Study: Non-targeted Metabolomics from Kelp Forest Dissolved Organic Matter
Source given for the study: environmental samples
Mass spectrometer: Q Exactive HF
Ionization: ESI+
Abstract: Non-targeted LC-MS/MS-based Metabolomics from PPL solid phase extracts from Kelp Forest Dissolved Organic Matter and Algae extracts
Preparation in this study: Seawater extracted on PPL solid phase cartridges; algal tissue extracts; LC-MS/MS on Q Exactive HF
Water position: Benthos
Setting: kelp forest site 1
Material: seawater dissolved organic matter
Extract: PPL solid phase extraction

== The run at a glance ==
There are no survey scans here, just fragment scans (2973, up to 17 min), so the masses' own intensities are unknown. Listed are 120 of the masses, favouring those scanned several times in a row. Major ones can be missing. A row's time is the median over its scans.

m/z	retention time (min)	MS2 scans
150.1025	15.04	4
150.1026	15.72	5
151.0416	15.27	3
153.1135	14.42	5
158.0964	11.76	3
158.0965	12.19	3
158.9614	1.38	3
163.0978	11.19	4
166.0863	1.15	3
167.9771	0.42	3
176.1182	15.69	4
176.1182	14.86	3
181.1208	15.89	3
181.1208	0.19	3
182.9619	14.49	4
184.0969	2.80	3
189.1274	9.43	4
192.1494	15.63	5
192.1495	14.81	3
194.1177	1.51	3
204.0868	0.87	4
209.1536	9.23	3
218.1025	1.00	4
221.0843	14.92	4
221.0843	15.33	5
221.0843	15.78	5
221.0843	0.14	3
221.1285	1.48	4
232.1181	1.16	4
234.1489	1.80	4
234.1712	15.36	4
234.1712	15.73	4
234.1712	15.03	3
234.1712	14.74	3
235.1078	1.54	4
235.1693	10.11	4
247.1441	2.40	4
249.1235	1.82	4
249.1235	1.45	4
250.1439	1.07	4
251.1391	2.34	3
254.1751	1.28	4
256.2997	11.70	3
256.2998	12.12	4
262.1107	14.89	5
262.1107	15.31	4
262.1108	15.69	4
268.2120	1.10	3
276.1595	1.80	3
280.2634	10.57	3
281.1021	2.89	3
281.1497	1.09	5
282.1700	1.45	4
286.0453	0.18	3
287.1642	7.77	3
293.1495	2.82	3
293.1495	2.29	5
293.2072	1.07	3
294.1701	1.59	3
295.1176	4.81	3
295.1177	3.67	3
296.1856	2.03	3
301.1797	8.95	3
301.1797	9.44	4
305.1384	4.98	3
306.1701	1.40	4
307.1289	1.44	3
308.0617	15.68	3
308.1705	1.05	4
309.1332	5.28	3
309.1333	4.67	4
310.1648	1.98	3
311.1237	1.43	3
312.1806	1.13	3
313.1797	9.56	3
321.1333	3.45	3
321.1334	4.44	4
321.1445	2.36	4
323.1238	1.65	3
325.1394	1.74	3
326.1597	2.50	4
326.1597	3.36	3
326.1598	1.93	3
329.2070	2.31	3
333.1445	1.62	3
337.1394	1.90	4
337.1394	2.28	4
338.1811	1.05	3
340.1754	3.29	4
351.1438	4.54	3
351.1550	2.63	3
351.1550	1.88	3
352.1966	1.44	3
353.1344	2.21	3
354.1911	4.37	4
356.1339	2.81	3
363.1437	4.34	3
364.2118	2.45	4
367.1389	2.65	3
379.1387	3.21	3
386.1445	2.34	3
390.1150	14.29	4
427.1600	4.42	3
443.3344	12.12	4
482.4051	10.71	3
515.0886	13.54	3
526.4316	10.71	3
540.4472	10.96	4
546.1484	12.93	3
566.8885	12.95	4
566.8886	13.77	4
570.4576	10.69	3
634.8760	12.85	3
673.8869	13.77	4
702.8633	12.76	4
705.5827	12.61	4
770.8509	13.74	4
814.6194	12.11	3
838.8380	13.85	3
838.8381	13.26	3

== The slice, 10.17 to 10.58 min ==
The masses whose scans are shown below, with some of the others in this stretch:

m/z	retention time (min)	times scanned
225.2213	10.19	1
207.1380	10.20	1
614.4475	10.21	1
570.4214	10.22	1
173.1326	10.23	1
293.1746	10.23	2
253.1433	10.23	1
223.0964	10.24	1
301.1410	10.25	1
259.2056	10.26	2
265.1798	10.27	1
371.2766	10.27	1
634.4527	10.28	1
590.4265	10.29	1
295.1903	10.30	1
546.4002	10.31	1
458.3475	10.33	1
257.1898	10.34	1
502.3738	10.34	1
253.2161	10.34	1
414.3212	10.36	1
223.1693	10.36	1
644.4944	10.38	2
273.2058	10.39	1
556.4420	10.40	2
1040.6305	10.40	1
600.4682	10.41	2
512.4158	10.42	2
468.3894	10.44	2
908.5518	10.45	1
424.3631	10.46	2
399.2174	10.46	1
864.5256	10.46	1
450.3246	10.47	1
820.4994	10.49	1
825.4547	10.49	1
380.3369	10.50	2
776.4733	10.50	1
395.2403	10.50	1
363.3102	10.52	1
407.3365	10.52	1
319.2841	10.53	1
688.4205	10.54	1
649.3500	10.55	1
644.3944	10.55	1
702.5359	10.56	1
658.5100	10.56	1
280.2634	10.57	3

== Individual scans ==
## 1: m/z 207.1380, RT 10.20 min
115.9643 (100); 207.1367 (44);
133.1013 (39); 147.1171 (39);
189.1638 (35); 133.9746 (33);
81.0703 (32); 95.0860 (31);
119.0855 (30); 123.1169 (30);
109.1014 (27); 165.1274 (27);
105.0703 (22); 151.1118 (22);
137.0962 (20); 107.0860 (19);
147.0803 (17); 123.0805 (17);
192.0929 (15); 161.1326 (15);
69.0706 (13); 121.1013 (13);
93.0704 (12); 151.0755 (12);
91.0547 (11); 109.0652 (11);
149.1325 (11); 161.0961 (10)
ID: Ion formula C13H19O2+; adduct and structure open.
Peak formulas, by exact mass:
- 69.0706: C5H9+
- 81.0703: C6H9+
- 91.0547: C7H7+
- 93.0704: C7H9+
- 95.0860: C7H11+
- 105.0703: C8H9+
- 107.0860: C8H11+
- 109.0652: C7H9O+ (C6H10O lost)
- 109.1014: C8H13+ (C5H6O2 lost)
- 119.0855: C9H11+ (C4H8O2 lost)
- 121.1013: C9H13+ (C4H6O2 lost)
- 123.0805: C8H11O+ (C5H8O lost)
- 123.1169: C9H15+ (C4H4O2 lost)
- 133.1013: C10H13+ (C3H6O2 lost)
- 137.0962: C9H13O+ (C4H6O lost)
- 147.0803: C10H11O+ (C3H8O lost)
- 147.1171: C11H15+ (C2H4O2 lost)
- 149.1325: C11H17+ (C2H2O2 lost)
- 151.0755: C9H11O2+ (C4H8 lost)
- 151.1118: C10H15O+ (C3H4O lost)
- 161.0961: C11H13O+ (C2H6O lost)
- 161.1326: C12H17+ (CH2O2 lost)
- 165.1274: C11H17O+ (C2H2O lost)
- 207.1367: C13H19O2+ (precursor)

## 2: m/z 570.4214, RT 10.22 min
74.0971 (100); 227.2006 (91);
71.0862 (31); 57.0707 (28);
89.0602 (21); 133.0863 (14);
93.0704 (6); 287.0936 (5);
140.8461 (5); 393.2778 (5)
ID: Ion formula C28H60NO10+; adduct and structure open. Likely class: Fatty Acyls.
Peak formulas, by exact mass:
- 57.0707: C4H9+
- 71.0862: C5H11+
- 89.0602: C4H9O2+
- 93.0704: C7H9+
- 133.0863: C6H13O3+
- 227.2006: C14H27O2+

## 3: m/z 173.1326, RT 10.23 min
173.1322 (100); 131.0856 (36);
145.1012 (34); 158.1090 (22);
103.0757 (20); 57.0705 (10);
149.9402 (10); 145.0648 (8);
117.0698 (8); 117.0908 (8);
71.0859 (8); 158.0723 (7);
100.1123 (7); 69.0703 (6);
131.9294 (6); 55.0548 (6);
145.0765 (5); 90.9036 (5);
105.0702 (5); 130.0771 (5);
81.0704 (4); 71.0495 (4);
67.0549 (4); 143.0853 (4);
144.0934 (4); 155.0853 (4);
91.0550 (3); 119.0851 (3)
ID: Ion formula C13H17+; adduct and structure open.
Peak formulas, by exact mass:
- 55.0548: C4H7+
- 57.0705: C4H9+
- 67.0549: C5H7+
- 69.0703: C5H9+
- 71.0859: C5H11+
- 81.0704: C6H9+ (C7H8 lost)
- 91.0550: C7H7+ (C6H10 lost)
- 105.0702: C8H9+ (C5H8 lost)
- 117.0698: C9H9+ (C4H8 lost)
- 119.0851: C9H11+ (C4H6 lost)
- 130.0771: C10H10+•
- 131.0856: C10H11+ (C3H6 lost)
- 143.0853: C11H11+ (C2H6 lost)
- 144.0934: C11H12+•
- 145.1012: C11H13+ (C2H4 lost)
- 158.1090: C12H14+•
- 173.1322: C13H17+ (precursor)

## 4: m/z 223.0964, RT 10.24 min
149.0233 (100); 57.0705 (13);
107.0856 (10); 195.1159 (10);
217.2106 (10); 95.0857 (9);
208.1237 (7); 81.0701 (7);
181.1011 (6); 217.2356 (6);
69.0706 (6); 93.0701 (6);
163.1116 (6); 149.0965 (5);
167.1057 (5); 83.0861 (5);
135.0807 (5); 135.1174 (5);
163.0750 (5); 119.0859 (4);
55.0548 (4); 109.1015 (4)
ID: [M+H]+ of C12H14O4; probably Monobutyl phthalate, CCCCOC(=O)c1ccccc1C(=O)O or a near isomer. Likely class: Benzene and substituted derivatives.
Peak formulas, by exact mass:
- 55.0548: C4H7+
- 57.0705: C4H9+
- 69.0706: C5H9+
- 81.0701: C6H9+
- 83.0861: C6H11+
- 93.0701: C7H9+
- 95.0857: C7H11+
- 107.0856: C8H11+
- 109.1015: C8H13+
- 119.0859: C9H11+
- 135.0807: C9H11O+ (C3H4O3 lost)
- 135.1174: C10H15+ (C2O4 lost)
- 149.0233: C8H5O3+ (C4H10O lost)
- 149.0965: C10H13O+ (C2H2O3 lost)
- 163.0750: C10H11O2+ (C2H4O2 lost)
Candidates for C12H14O4 [M+H]+, with the chance of each:
- Monobutyl phthalate, CCCCOC(=O)c1ccccc1C(=O)O, p=0.45
- Diethyl phthalate, CCOC(=O)c1ccccc1C(=O)OCC, p=0.03
- other, p=0.52

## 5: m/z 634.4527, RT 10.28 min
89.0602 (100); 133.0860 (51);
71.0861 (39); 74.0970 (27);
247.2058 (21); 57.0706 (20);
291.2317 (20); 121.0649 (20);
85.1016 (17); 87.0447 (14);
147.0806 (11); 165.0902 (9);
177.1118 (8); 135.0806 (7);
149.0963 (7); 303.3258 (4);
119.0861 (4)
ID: Ion formula C33H64NO10+; adduct and structure open.
Peak formulas, by exact mass:
- 57.0706: C4H9+
- 71.0861: C5H11+
- 85.1016: C6H13+
- 87.0447: C4H7O2+
- 89.0602: C4H9O2+
- 119.0861: C9H11+
- 121.0649: C8H9O+
- 133.0860: C6H13O3+
- 135.0806: C9H11O+
- 147.0806: C10H11O+
- 149.0963: C10H13O+
- 177.1118: C8H17O4+
- 247.2058: C17H27O+
- 291.2317: C19H31O2+

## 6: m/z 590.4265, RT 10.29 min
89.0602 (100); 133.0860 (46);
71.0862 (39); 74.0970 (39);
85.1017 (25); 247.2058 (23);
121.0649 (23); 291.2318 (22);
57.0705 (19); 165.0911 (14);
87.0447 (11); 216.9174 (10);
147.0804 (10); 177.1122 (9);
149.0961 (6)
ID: Ion formula C31H60NO9+; adduct and structure open. Likely class: Phenol ethers.
Peak formulas, by exact mass:
- 57.0705: C4H9+
- 71.0862: C5H11+
- 85.1017: C6H13+
- 87.0447: C4H7O2+
- 121.0649: C8H9O+
- 147.0804: C10H11O+
- 149.0961: C10H13O+
- 165.0911: C10H13O2+
- 247.2058: C17H27O+
- 291.2318: C19H31O2+

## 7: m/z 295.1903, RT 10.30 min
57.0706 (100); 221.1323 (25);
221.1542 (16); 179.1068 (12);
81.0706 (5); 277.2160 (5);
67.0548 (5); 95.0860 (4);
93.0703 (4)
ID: Ion C17H27O4+, likely [M+H]+ of C17H26O4; structure open.
Peak formulas, by exact mass:
- 57.0706: C4H9+
- 67.0548: C5H7+
- 81.0706: C6H9+
- 93.0703: C7H9+
- 95.0860: C7H11+
- 179.1068: C11H15O2+
- 221.1542: C14H21O2+ (C3H6O2 lost)

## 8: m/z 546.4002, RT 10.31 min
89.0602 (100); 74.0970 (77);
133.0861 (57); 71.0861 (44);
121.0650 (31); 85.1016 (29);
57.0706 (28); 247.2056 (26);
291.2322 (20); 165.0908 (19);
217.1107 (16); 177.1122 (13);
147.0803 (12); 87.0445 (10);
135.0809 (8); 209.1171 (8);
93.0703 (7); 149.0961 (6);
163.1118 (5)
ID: Ion formula C29H56NO8+; adduct and structure open. Likely class: Phenol ethers.
Peak formulas, by exact mass:
- 57.0706: C4H9+
- 71.0861: C5H11+
- 85.1016: C6H13+
- 87.0445: C4H7O2+
- 93.0703: C7H9+
- 121.0650: C8H9O+
- 135.0809: C9H11O+
- 147.0803: C10H11O+
- 149.0961: C10H13O+
- 163.1118: C11H15O+
- 165.0908: C10H13O2+
- 209.1171: C12H17O3+
- 217.1107: C13H15NO2+•
- 247.2056: C17H27O+
- 291.2322: C19H31O2+

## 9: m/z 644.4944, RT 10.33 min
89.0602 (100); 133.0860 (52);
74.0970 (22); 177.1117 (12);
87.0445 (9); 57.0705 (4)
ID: Ion formula C32H70NO11+; adduct and structure open. Likely class: Organooxygen compounds.
Peak formulas, by exact mass:
- 57.0705: C4H9+
- 87.0445: C4H7O2+
- 89.0602: C4H9O2+
- 133.0860: C6H13O3+
- 177.1117: C8H17O4+

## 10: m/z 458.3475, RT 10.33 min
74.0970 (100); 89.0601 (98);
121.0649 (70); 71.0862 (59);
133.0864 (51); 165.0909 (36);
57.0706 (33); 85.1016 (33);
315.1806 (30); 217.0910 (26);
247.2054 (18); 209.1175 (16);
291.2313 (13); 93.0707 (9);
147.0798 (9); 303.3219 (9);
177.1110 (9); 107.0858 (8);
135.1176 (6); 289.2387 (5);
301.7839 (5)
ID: Ion formula C25H48NO6+; adduct and structure open. Likely class: Benzene and substituted derivatives.
Peak formulas, by exact mass:
- 57.0706: C4H9+
- 71.0862: C5H11+
- 85.1016: C6H13+
- 93.0707: C7H9+
- 107.0858: C8H11+
- 121.0649: C8H9O+
- 135.1176: C10H15+
- 165.0909: C10H13O2+
- 209.1175: C12H17O3+
- 247.2054: C17H27O+
- 289.2387: C16H33O4+
- 315.1806: C16H27O6+

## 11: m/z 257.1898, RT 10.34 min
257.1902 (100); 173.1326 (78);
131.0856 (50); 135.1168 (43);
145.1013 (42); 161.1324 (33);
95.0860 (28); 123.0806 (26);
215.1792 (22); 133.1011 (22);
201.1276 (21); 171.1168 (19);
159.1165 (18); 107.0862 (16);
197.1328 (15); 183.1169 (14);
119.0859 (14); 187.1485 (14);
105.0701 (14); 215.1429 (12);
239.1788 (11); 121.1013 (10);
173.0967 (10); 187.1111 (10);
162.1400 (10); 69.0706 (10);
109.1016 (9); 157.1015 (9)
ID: Ion formula C18H25O+; adduct and structure open.
Peak formulas, by exact mass:
- 69.0706: C5H9+
- 95.0860: C7H11+
- 105.0701: C8H9+
- 107.0862: C8H11+
- 109.1016: C8H13+
- 119.0859: C9H11+
- 121.1013: C9H13+
- 123.0806: C8H11O+
- 131.0856: C10H11+
- 133.1011: C10H13+
- 135.1168: C10H15+
- 145.1013: C11H13+
- 157.1015: C12H13+
- 159.1165: C12H15+ (C6H10O lost)
- 161.1324: C12H17+ (C6H8O lost)
- 162.1400: C12H18+•
- 171.1168: C13H15+ (C5H10O lost)
- 173.0967: C12H13O+ (C6H12 lost)
- 173.1326: C13H17+ (C5H8O lost)
- 183.1169: C14H15+ (C4H10O lost)
- 187.1485: C14H19+ (C4H6O lost)
- 197.1328: C15H17+ (C3H8O lost)
- 201.1276: C14H17O+ (C4H8 lost)
- 215.1429: C15H19O+ (C3H6 lost)
- 215.1792: C16H23+ (C2H2O lost)
- 257.1902: C18H25O+ (precursor)

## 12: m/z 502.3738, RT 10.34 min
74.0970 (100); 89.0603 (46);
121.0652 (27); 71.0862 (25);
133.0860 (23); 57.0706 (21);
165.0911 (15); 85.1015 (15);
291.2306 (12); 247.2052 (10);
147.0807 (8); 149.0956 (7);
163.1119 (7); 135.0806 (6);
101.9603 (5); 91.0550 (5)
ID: Ion formula C27H52NO7+; adduct and structure open. Likely class: Phenol ethers.
Peak formulas, by exact mass:
- 57.0706: C4H9+
- 71.0862: C5H11+
- 85.1015: C6H13+
- 91.0550: C7H7+
- 121.0652: C8H9O+
- 135.0806: C9H11O+
- 147.0807: C10H11O+
- 149.0956: C10H13O+
- 163.1119: C11H15O+
- 165.0911: C10H13O2+

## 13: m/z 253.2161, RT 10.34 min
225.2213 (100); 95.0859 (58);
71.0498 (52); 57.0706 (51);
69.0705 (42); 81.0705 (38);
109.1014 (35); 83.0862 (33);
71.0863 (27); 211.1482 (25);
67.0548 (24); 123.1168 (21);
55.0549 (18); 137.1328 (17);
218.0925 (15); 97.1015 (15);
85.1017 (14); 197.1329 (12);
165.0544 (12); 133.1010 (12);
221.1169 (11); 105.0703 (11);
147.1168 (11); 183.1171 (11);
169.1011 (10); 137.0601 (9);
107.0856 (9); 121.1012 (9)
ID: Ion formula C16H29O2+; adduct and structure open. Likely class: Fatty Acyls.
Peak formulas, by exact mass:
- 55.0549: C4H7+
- 57.0706: C4H9+
- 67.0548: C5H7+
- 69.0705: C5H9+
- 71.0498: C4H7O+
- 71.0863: C5H11+
- 81.0705: C6H9+
- 83.0862: C6H11+
- 85.1017: C6H13+
- 95.0859: C7H11+
- 97.1015: C7H13+
- 105.0703: C8H9+
- 107.0856: C8H11+
- 109.1014: C8H13+
- 121.1012: C9H13+
- 123.1168: C9H15+
- 133.1010: C10H13+
- 137.1328: C10H17+
- 225.2213: C15H29O+ (CO lost)

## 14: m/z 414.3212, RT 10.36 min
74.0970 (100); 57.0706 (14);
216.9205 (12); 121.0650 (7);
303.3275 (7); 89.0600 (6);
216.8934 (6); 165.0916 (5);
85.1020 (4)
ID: Ion formula C23H44NO5+; adduct and structure open.
Peak formulas, by exact mass:
- 57.0706: C4H9+
- 85.1020: C6H13+
- 121.0650: C8H9O+
- 165.0916: C10H13O2+

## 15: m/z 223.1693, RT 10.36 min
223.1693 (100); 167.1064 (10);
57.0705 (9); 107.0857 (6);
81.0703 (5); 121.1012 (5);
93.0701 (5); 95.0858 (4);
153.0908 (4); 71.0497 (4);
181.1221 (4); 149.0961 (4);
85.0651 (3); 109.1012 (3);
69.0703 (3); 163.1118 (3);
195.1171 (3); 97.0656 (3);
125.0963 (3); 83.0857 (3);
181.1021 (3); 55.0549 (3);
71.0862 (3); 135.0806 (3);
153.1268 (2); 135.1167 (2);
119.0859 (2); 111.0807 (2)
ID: Ion formula C14H23O2+; adduct and structure open.
Peak formulas, by exact mass:
- 55.0549: C4H7+
- 57.0705: C4H9+
- 69.0703: C5H9+
- 71.0497: C4H7O+
- 71.0862: C5H11+
- 81.0703: C6H9+
- 83.0857: C6H11+
- 85.0651: C5H9O+
- 93.0701: C7H9+
- 95.0858: C7H11+
- 97.0656: C6H9O+
- 107.0857: C8H11+
- 109.1012: C8H13+
- 111.0807: C7H11O+
- 119.0859: C9H11+
- 121.1012: C9H13+
- 125.0963: C8H13O+ (C6H10O lost)
- 135.0806: C9H11O+ (C5H12O lost)
- 135.1167: C10H15+ (C4H8O2 lost)
- 149.0961: C10H13O+ (C4H10O lost)
- 153.0908: C9H13O2+ (C5H10 lost)
- 153.1268: C10H17O+ (C4H6O lost)
- 163.1118: C11H15O+ (C3H8O lost)
- 167.1064: C10H15O2+ (C4H8 lost)
- 181.1221: C11H17O2+ (C3H6 lost)
- 223.1693: C14H23O2+ (precursor)

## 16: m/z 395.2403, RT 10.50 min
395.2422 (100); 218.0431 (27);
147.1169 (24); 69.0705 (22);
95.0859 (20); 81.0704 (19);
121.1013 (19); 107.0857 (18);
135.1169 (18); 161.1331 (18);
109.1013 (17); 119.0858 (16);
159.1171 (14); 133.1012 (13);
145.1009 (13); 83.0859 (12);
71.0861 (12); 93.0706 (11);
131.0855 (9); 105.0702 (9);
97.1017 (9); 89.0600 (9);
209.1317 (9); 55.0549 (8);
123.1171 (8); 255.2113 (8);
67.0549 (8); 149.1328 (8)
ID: Ion C20H36NaO6+, likely [M+Na]+ of C20H36O6; structure open. A better scan would help confirm this.
Peak formulas, by exact mass:
- 55.0549: C4H7+
- 67.0549: C5H7+
- 69.0705: C5H9+
- 71.0861: C5H11+
- 81.0704: C6H9+
- 83.0859: C6H11+
- 89.0600: C4H9O2+
- 93.0706: C7H9+
- 95.0859: C7H11+
- 97.1017: C7H13+
- 105.0702: C8H9+
- 107.0857: C8H11+
- 109.1013: C8H13+
- 119.0858: C9H11+
- 121.1013: C9H13+
- 123.1171: C9H15+
- 131.0855: C10H11+
- 133.1012: C10H13+
- 135.1169: C10H15+
- 145.1009: C11H13+
- 147.1169: C11H15+
- 149.1328: C11H17+
- 159.1171: C12H15+
- 161.1331: C12H17+
- 255.2113: C19H27+
- 395.2422: C20H36NaO6+ (precursor)

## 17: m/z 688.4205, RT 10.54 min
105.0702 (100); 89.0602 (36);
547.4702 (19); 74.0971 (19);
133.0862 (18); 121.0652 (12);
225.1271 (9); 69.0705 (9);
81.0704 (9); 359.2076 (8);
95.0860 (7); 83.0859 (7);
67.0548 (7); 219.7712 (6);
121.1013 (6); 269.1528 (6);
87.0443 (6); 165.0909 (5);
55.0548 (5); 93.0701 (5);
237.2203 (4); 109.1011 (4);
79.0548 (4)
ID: Tentative composition C42H58NO7+.
Peak formulas, by exact mass:
- 55.0548: C4H7+
- 67.0548: C5H7+
- 69.0705: C5H9+
- 74.0971: C4H12N+
- 79.0548: C6H7+
- 81.0704: C6H9+
- 83.0859: C6H11+
- 87.0443: C4H7O2+
- 93.0701: C7H9+
- 95.0860: C7H11+
- 105.0702: C8H9+
- 109.1011: C8H13+
- 121.0652: C8H9O+
- 121.1013: C9H13+
- 165.0909: C10H13O2+
- 225.1271: C16H17O+
- 359.2076: C18H31O7+

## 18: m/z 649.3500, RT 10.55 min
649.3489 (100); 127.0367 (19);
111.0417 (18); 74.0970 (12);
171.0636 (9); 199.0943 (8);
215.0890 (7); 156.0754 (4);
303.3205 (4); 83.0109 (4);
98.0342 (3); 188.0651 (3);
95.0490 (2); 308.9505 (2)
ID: Low-mass fragments fit 95.0490 C6H7O+, 74.0970 C4H12N+.

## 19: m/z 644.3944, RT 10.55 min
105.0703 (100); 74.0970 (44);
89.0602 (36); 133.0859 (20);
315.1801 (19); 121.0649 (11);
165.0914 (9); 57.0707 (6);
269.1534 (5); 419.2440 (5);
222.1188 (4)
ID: Low-mass fragments fit 165.0914 C10H13O2+, 133.0859 C6H13O3+, 121.0649 C8H9O+, 105.0703 C8H9+, 89.0602 C4H9O2+, 74.0970 C4H12N+. Commonly read as 133.0859 (polyethylene glycol unit), 89.0602 (polyethylene glycol unit), though other structures fit.

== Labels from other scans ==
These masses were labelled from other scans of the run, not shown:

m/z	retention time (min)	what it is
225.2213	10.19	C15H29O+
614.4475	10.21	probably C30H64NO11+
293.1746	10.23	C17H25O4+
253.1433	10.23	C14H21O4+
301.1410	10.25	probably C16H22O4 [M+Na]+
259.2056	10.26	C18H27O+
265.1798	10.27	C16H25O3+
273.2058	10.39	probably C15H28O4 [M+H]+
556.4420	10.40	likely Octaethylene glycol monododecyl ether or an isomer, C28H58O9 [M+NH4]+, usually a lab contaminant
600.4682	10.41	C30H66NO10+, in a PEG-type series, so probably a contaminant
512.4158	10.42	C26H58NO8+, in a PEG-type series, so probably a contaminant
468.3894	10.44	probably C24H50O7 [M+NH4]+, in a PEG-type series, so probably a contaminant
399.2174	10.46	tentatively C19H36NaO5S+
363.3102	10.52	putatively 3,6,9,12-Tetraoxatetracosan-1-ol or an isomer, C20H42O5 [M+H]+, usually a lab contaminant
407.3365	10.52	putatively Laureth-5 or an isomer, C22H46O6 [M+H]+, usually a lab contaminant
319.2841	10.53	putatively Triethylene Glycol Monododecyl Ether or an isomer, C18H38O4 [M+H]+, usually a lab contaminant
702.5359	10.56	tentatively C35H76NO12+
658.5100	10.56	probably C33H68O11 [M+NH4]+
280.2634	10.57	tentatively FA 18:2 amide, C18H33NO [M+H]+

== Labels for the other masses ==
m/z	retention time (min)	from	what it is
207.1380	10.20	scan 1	C13H19O2+
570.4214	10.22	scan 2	C28H60NO10+
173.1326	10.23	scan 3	C13H17+
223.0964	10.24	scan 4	likely Monobutyl phthalate or an isomer, C12H14O4 [M+H]+, usually a lab contaminant
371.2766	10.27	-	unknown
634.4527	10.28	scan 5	C33H64NO10+, in a PEG-type series, so probably a contaminant
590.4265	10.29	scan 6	C31H60NO9+, in a PEG-type series, so probably a contaminant
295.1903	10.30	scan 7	probably C17H26O4 [M+H]+
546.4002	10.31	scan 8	C29H56NO8+, in a PEG-type series, so probably a contaminant
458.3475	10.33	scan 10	C25H48NO6+, in a PEG-type series, so probably a contaminant
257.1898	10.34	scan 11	C18H25O+
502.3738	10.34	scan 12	C27H52NO7+, in a PEG-type series, so probably a contaminant
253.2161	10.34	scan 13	C16H29O2+
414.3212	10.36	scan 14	C23H44NO5+, in a PEG-type series, so probably a contaminant
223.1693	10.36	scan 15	C14H23O2+
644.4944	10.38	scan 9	C32H70NO11+, in a PEG-type series, so probably a contaminant
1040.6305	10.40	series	probably an ethoxylated polymer, in a series with steps of C2H4O
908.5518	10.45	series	probably an ethoxylated polymer, in a series with steps of C2H4O
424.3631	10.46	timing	probably [M+NH4]+ of the molecule that gives 407.3365 (putatively Laureth-5 or an isomer), usually a lab contaminant
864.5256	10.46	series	probably an ethoxylated polymer, in a series with steps of C2H4O
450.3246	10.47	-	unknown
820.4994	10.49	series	probably an ethoxylated polymer, in a series with steps of C2H4O
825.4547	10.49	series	probably an ethoxylated polymer, in a series with steps of C2H4O
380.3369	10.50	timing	probably [M+NH4]+ of the molecule that gives 363.3102 (putatively 3,6,9,12-Tetraoxatetracosan-1-ol or an isomer), usually a lab contaminant
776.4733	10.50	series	probably an ethoxylated polymer, in a series with steps of C2H4O
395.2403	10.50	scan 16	probably C20H36O6 [M+Na]+
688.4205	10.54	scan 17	tentatively C42H58NO7+
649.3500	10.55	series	probably an ethoxylated polymer, in a series with steps of C2H4O
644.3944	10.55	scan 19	unknown

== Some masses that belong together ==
- At 10.52 min, 2 masses probably come from one molecule, putatively 3,6,9,12-Tetraoxatetracosan-1-ol or an isomer (C20H42O5), usually a lab contaminant: 363.3102 [M+H]+ and 380.3369 [M+NH4]+.
- At 10.52 min, 2 masses probably come from one molecule, putatively Laureth-5 or an isomer (C22H46O6), usually a lab contaminant: 407.3365 [M+H]+ and 424.3631 [M+NH4]+.